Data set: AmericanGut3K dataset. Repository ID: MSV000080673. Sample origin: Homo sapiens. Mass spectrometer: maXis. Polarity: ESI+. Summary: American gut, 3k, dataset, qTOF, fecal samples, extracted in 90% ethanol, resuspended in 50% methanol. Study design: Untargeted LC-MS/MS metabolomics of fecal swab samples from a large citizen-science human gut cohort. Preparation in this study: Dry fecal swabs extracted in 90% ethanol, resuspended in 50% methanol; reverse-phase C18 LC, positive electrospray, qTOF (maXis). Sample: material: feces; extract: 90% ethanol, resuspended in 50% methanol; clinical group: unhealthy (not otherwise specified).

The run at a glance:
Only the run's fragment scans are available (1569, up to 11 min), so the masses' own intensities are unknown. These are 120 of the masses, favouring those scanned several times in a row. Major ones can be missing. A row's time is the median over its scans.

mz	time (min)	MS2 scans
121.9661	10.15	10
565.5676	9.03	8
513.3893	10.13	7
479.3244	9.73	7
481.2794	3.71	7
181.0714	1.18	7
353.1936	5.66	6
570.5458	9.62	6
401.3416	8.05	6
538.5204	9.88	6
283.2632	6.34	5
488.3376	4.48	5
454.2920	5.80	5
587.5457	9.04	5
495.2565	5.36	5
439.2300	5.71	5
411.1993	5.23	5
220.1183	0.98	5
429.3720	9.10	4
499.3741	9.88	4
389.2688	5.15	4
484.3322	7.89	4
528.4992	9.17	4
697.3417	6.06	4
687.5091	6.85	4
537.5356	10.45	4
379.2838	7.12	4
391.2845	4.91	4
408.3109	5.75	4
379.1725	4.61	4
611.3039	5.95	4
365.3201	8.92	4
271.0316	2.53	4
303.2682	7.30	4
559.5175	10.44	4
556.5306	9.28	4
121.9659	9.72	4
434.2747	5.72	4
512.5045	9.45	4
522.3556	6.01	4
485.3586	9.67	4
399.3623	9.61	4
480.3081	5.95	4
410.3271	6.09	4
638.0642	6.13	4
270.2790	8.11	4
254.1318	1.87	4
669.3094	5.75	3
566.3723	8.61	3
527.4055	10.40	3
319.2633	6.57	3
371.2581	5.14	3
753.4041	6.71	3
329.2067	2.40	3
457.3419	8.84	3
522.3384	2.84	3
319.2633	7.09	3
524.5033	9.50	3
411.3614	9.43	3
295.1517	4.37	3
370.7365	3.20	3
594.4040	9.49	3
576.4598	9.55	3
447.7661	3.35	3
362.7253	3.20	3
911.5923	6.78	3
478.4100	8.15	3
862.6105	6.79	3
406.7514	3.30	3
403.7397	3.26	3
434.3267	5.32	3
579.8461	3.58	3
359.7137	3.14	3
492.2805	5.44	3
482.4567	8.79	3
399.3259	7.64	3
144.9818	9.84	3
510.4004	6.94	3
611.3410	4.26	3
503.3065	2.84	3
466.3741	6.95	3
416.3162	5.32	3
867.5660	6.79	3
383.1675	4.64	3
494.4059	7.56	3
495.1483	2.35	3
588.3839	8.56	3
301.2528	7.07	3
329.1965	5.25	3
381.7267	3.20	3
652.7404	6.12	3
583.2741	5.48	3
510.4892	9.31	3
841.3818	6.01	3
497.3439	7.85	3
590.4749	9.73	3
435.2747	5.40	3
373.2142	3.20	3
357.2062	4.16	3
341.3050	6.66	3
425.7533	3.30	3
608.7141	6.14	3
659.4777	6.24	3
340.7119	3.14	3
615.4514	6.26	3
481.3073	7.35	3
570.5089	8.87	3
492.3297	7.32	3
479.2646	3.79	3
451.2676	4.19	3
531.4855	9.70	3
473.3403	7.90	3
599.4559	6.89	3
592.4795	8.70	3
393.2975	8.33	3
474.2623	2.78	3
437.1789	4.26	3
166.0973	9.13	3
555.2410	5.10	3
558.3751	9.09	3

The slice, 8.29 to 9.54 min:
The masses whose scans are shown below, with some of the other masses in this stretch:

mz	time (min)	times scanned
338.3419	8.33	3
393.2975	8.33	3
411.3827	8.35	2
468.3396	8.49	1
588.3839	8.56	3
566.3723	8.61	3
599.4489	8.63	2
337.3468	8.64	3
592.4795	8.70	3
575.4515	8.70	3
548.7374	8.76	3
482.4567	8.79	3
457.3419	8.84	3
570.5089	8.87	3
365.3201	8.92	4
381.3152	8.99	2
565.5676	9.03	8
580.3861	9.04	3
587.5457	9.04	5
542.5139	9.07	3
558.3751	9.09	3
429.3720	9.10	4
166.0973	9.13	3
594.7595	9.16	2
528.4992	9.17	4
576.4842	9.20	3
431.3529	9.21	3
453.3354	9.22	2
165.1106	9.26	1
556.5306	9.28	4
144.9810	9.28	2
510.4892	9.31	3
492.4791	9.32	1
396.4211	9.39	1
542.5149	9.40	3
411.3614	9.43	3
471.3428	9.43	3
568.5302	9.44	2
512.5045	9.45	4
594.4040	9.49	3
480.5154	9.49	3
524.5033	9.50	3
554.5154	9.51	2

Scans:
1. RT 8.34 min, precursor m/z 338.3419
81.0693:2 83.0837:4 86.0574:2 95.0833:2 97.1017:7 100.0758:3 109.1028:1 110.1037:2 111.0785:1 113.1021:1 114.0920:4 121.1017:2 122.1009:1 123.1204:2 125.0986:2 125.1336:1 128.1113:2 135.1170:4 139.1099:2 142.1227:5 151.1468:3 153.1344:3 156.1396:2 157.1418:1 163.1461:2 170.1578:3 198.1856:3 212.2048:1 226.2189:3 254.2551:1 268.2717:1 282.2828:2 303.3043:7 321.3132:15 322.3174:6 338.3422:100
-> Ion C22H44NO+, likely [M+H]+ of C22H43NO; structure open. Confidence 0.94.
Peak assignments:
  338.3422 C22H44NO+ (precursor)
  321.3132 C22H41O+ (NH3 lost)
  303.3043 C22H39+ (H2O + NH3 lost)
  198.1856 C12H24NO+
  151.1468 C11H19+
  142.1227 C8H16NO+
  135.1170 C10H15+
  121.1017 C9H13+
  114.0920 C6H12NO+
  100.0758 C5H10NO+
  97.1017 C7H13+
  81.0693 C6H9+

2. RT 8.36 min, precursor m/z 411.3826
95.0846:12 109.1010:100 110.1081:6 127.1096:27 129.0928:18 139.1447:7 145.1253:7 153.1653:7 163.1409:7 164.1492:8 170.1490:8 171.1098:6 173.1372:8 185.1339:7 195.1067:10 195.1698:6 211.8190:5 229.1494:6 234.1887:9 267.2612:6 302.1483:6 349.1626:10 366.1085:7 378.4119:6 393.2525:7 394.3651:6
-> Composition C26H51O3+; not identified further. Confidence 0.93. Likely class: Fatty Acyls.
Chance of each structure for C26H50O3 [M+H]+:
  4-(oxolan-2-yl)butan-2-yl octadecanoate, CCCCCCCCCCCCCCCCCC(=O)OC(C)CCC1CCCO1, p=14%
  6-(oxiran-2-yl)hexyl octadecanoate, CCCCCCCCCCCCCCCCCC(=O)OCCCCCCC1CO1, p=5%
  not listed, p=81%
Peak assignments:
  109.1010 C8H13+
  95.0846 C7H11+

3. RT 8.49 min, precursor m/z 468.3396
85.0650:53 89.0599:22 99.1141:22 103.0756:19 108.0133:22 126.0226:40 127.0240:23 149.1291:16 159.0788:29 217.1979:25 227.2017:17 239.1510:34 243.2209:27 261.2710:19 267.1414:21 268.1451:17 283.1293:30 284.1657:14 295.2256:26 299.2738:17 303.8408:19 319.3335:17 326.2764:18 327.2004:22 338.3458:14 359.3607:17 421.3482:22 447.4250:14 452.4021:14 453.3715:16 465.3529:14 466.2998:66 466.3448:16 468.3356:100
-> By mass alone: 103.0756 C5H11O2+, 89.0599 C4H9O2+, 85.0650 C5H9O+. Often a marker: 89.0599 (polyethylene glycol unit); isomers are possible. No confident formula. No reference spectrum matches.

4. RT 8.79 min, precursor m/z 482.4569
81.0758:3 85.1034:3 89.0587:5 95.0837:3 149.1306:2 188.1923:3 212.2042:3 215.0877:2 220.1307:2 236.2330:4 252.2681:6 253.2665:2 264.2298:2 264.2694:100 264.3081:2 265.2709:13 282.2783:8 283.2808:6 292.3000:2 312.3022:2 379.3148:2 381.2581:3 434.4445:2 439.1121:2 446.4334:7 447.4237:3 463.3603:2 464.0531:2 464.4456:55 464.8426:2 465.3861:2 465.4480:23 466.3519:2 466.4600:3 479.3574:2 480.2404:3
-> ceramide; Cer 18:1;O2/12:0; C30H59NO3; [M+H]+.
Peak assignments:
  464.4456 C30H58NO2+ (H2O lost)
  446.4334 C30H56NO+ (2 H2O lost)
  282.2783 C18H36NO+
  264.2694 C18H34N+
  252.2681 C17H34N+

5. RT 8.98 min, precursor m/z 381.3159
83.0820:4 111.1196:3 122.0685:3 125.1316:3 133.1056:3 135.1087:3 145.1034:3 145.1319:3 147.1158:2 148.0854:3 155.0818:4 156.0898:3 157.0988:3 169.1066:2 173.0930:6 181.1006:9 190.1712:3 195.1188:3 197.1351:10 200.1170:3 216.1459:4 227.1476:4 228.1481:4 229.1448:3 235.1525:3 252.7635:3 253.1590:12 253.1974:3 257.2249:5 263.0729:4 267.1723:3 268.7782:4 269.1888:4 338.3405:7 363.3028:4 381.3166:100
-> Tentative composition C27H41O+.

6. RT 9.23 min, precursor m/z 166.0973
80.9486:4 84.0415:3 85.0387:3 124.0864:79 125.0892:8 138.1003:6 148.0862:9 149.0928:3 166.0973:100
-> Ion C8H12N3O+, likely [M+H]+ of C8H11N3O; structure open. Confidence 0.97.
Chance of each structure for C8H11N3O [M+H]+:
  N-(4,6-dimethylpyrimidin-2-yl)acetamide, CC(=O)Nc1nc(C)cc(C)n1, p=5%
  N-(2,5-dimethylpyrimidin-4-yl)acetamide, CC(=O)Nc1nc(C)ncc1C (in silico), p=5%
  not listed, p=90%
Peak assignments:
  166.0973 C8H12N3O+ (precursor)
  148.0862 C8H10N3+ (H2O lost)
  124.0864 C6H10N3+ (C2H2O lost)
  85.0387 C3H5N2O+ (C5H7N lost)

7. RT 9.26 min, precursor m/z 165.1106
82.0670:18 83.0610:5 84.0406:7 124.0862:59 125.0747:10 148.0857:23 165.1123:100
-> Composition C8H13N4+; not identified further. Confidence 0.92.
Peak assignments:
  165.1123 C8H13N4+ (precursor)
  148.0857 C8H10N3+ (NH3 lost)
  124.0862 C6H10N3+ (C2H3N lost)
  83.0610 C4H7N2+ (C4H6N2 lost)

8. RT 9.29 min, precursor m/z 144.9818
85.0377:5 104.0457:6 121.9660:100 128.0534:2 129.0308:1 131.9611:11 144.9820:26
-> Reads as inorganic or metal-containing ion. Confidence 0.80.

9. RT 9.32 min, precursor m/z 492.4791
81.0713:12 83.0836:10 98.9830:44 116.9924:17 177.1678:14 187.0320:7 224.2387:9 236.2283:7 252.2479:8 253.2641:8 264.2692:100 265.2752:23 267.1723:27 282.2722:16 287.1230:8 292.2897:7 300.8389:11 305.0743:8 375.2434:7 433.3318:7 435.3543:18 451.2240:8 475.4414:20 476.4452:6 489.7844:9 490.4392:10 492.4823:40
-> Tentative composition C32H62NO2+.

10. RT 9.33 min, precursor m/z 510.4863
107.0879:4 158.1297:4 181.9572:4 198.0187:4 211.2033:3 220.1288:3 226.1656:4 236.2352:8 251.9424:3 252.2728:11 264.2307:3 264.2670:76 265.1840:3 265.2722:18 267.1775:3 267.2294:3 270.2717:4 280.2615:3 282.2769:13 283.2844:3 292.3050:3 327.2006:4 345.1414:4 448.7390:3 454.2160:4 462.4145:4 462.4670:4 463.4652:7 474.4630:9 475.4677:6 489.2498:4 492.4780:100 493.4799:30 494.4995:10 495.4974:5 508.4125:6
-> The fragments point to ceramide: Cer 18:1;O2/14:0, C32H63NO3, [M+H]+. Double-bond positions are not determined.
Peak assignments:
  492.4780 C32H62NO2+ (H2O lost)
  474.4630 C32H60NO+ (2 H2O lost)
  282.2769 C18H36NO+
  264.2670 C18H34N+

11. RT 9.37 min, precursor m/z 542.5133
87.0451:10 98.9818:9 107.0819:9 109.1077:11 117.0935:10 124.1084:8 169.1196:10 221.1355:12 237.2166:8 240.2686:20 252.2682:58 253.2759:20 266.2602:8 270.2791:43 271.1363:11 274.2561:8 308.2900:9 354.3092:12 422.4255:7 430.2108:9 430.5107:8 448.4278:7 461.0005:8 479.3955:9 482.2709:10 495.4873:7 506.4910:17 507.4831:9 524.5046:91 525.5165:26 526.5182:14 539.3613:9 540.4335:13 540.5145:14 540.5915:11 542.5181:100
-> Neutral losses: 2 H2O to 506.4910. Candidate ion formulas, none certain: C33H68NO4+, score 0.93. The first would be C33H67NO4 as [M+H]+. Under C33H68NO4+: peaks explained: 524.5046 C33H66NO3+, 506.4910 C33H64NO2+, 270.2791 C17H36NO+, 252.2682 C17H34N+, 240.2686 C16H34N+. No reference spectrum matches.

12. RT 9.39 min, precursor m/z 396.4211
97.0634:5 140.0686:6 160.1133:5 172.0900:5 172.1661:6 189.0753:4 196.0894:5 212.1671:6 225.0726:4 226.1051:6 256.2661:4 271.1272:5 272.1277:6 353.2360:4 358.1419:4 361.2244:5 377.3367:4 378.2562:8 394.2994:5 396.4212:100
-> Tentative composition C26H54NO+. This scan alone may not settle the call.

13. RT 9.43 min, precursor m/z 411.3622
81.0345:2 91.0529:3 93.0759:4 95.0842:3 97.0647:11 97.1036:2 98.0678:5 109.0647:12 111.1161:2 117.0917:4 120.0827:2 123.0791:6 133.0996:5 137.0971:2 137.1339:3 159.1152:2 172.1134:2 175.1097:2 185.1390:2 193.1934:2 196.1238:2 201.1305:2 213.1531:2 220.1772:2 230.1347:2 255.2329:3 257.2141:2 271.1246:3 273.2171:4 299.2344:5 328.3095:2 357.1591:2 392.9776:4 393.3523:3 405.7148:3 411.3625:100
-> Neutral losses: H2O to 393.3523. By mass alone: 117.0917 C6H13O2+, 111.1161 C8H15+. No confident formula. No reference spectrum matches.

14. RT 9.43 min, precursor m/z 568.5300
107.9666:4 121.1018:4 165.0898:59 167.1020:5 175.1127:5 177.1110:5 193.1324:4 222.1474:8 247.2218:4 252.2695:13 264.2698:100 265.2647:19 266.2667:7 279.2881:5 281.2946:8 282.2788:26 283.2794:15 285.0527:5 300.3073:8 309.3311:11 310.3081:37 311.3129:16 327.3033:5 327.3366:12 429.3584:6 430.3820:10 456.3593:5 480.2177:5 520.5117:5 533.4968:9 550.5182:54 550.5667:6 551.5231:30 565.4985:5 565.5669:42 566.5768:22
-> Composition C35H70NO4+; not identified further.

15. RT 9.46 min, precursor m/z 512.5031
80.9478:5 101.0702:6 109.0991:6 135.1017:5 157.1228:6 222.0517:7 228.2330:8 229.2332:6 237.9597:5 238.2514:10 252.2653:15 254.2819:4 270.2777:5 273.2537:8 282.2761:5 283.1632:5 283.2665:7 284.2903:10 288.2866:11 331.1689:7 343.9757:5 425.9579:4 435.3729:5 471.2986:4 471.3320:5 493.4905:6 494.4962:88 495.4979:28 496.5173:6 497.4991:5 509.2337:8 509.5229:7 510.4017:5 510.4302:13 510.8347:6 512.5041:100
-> Composition C32H66NO3+; not identified further. This scan alone may not settle the call.

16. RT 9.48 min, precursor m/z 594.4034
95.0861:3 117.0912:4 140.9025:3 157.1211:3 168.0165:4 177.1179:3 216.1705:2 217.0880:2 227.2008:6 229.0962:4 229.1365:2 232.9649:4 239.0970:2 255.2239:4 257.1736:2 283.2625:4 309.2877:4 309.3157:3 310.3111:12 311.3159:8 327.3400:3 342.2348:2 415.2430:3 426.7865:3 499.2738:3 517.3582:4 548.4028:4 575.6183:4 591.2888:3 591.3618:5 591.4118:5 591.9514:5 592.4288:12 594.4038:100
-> By mass alone: 117.0912 C6H13O2+, 95.0861 C7H11+. No confident formula. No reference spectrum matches.

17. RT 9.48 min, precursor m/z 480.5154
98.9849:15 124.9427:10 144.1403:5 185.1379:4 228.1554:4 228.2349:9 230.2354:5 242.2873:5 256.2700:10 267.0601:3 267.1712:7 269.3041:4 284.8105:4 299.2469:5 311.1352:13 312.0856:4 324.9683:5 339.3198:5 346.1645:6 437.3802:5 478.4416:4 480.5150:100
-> Tentative composition C32H66NO+. This scan alone may not settle the call.

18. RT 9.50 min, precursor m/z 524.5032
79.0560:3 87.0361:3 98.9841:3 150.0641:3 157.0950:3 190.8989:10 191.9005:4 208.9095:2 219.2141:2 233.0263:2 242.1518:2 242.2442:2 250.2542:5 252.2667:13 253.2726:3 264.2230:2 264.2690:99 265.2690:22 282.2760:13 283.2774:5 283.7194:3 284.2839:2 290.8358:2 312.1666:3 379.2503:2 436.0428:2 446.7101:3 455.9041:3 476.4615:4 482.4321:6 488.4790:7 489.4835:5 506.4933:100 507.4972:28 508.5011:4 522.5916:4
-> ceramide; Cer 18:1;O2/15:0; C33H65NO3; [M+H]+.
Peak assignments:
  506.4933 C33H64NO2+ (H2O lost)
  488.4790 C33H62NO+ (2 H2O lost)
  264.2690 C18H34N+
  252.2667 C17H34N+

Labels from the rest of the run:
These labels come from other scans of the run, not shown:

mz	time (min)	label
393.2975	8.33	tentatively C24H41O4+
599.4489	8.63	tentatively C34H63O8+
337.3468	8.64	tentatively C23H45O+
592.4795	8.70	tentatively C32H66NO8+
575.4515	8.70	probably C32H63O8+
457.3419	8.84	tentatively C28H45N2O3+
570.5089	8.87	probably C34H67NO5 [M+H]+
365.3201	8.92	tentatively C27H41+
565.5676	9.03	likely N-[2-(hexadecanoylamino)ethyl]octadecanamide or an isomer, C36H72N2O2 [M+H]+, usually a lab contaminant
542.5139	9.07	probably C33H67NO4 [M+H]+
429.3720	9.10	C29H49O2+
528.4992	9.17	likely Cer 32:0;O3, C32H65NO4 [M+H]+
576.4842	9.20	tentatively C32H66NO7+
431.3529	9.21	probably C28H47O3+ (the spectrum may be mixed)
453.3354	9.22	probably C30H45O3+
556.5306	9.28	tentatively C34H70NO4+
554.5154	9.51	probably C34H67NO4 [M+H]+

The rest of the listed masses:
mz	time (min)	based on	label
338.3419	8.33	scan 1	probably C22H43NO [M+H]+
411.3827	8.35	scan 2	C26H51O3+
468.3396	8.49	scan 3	not assigned
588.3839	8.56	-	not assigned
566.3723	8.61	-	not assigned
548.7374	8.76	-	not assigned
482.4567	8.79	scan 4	Cer 18:1;O2/12:0, C30H59NO3 [M+H]+
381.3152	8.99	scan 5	tentatively C27H41O+
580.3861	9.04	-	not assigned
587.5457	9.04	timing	probably [M+Na]+ of the molecule that gives 565.5676 (likely N-[2-(hexadecanoylamino)ethyl]octadecanamide or an isomer), usually a lab contaminant
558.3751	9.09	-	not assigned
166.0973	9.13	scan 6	probably C8H11N3O [M+H]+
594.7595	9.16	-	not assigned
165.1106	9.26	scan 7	C8H13N4+
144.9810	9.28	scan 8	probably an inorganic or metal-containing ion
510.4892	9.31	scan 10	Cer 18:1;O2/14:0, C32H63NO3 [M+H]+
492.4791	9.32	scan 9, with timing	probably [M+H-H2O]+ of the molecule that gives 510.4892 (Cer 18:1;O2/14:0)
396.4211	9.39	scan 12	tentatively C26H54NO+
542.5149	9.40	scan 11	not assigned
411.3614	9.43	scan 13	not assigned
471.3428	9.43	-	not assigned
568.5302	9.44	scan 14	probably C35H70NO4+
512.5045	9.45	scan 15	probably C32H66NO3+
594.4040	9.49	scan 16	not assigned
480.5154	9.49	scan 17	tentatively C32H66NO+
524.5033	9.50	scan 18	Cer 18:1;O2/15:0, C33H65NO3 [M+H]+

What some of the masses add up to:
- At 9.03 min, 2 masses probably come from one molecule, likely N-[2-(hexadecanoylamino)ethyl]octadecanamide or an isomer (C36H72N2O2), usually a lab contaminant: 565.5676 [M+H]+ and 587.5457 [M+Na]+.
- At 9.31 min, 2 masses probably come from one molecule, Cer 18:1;O2/14:0 (C32H63NO3): 510.4892 [M+H]+ and 492.4791 [M+H-H2O]+.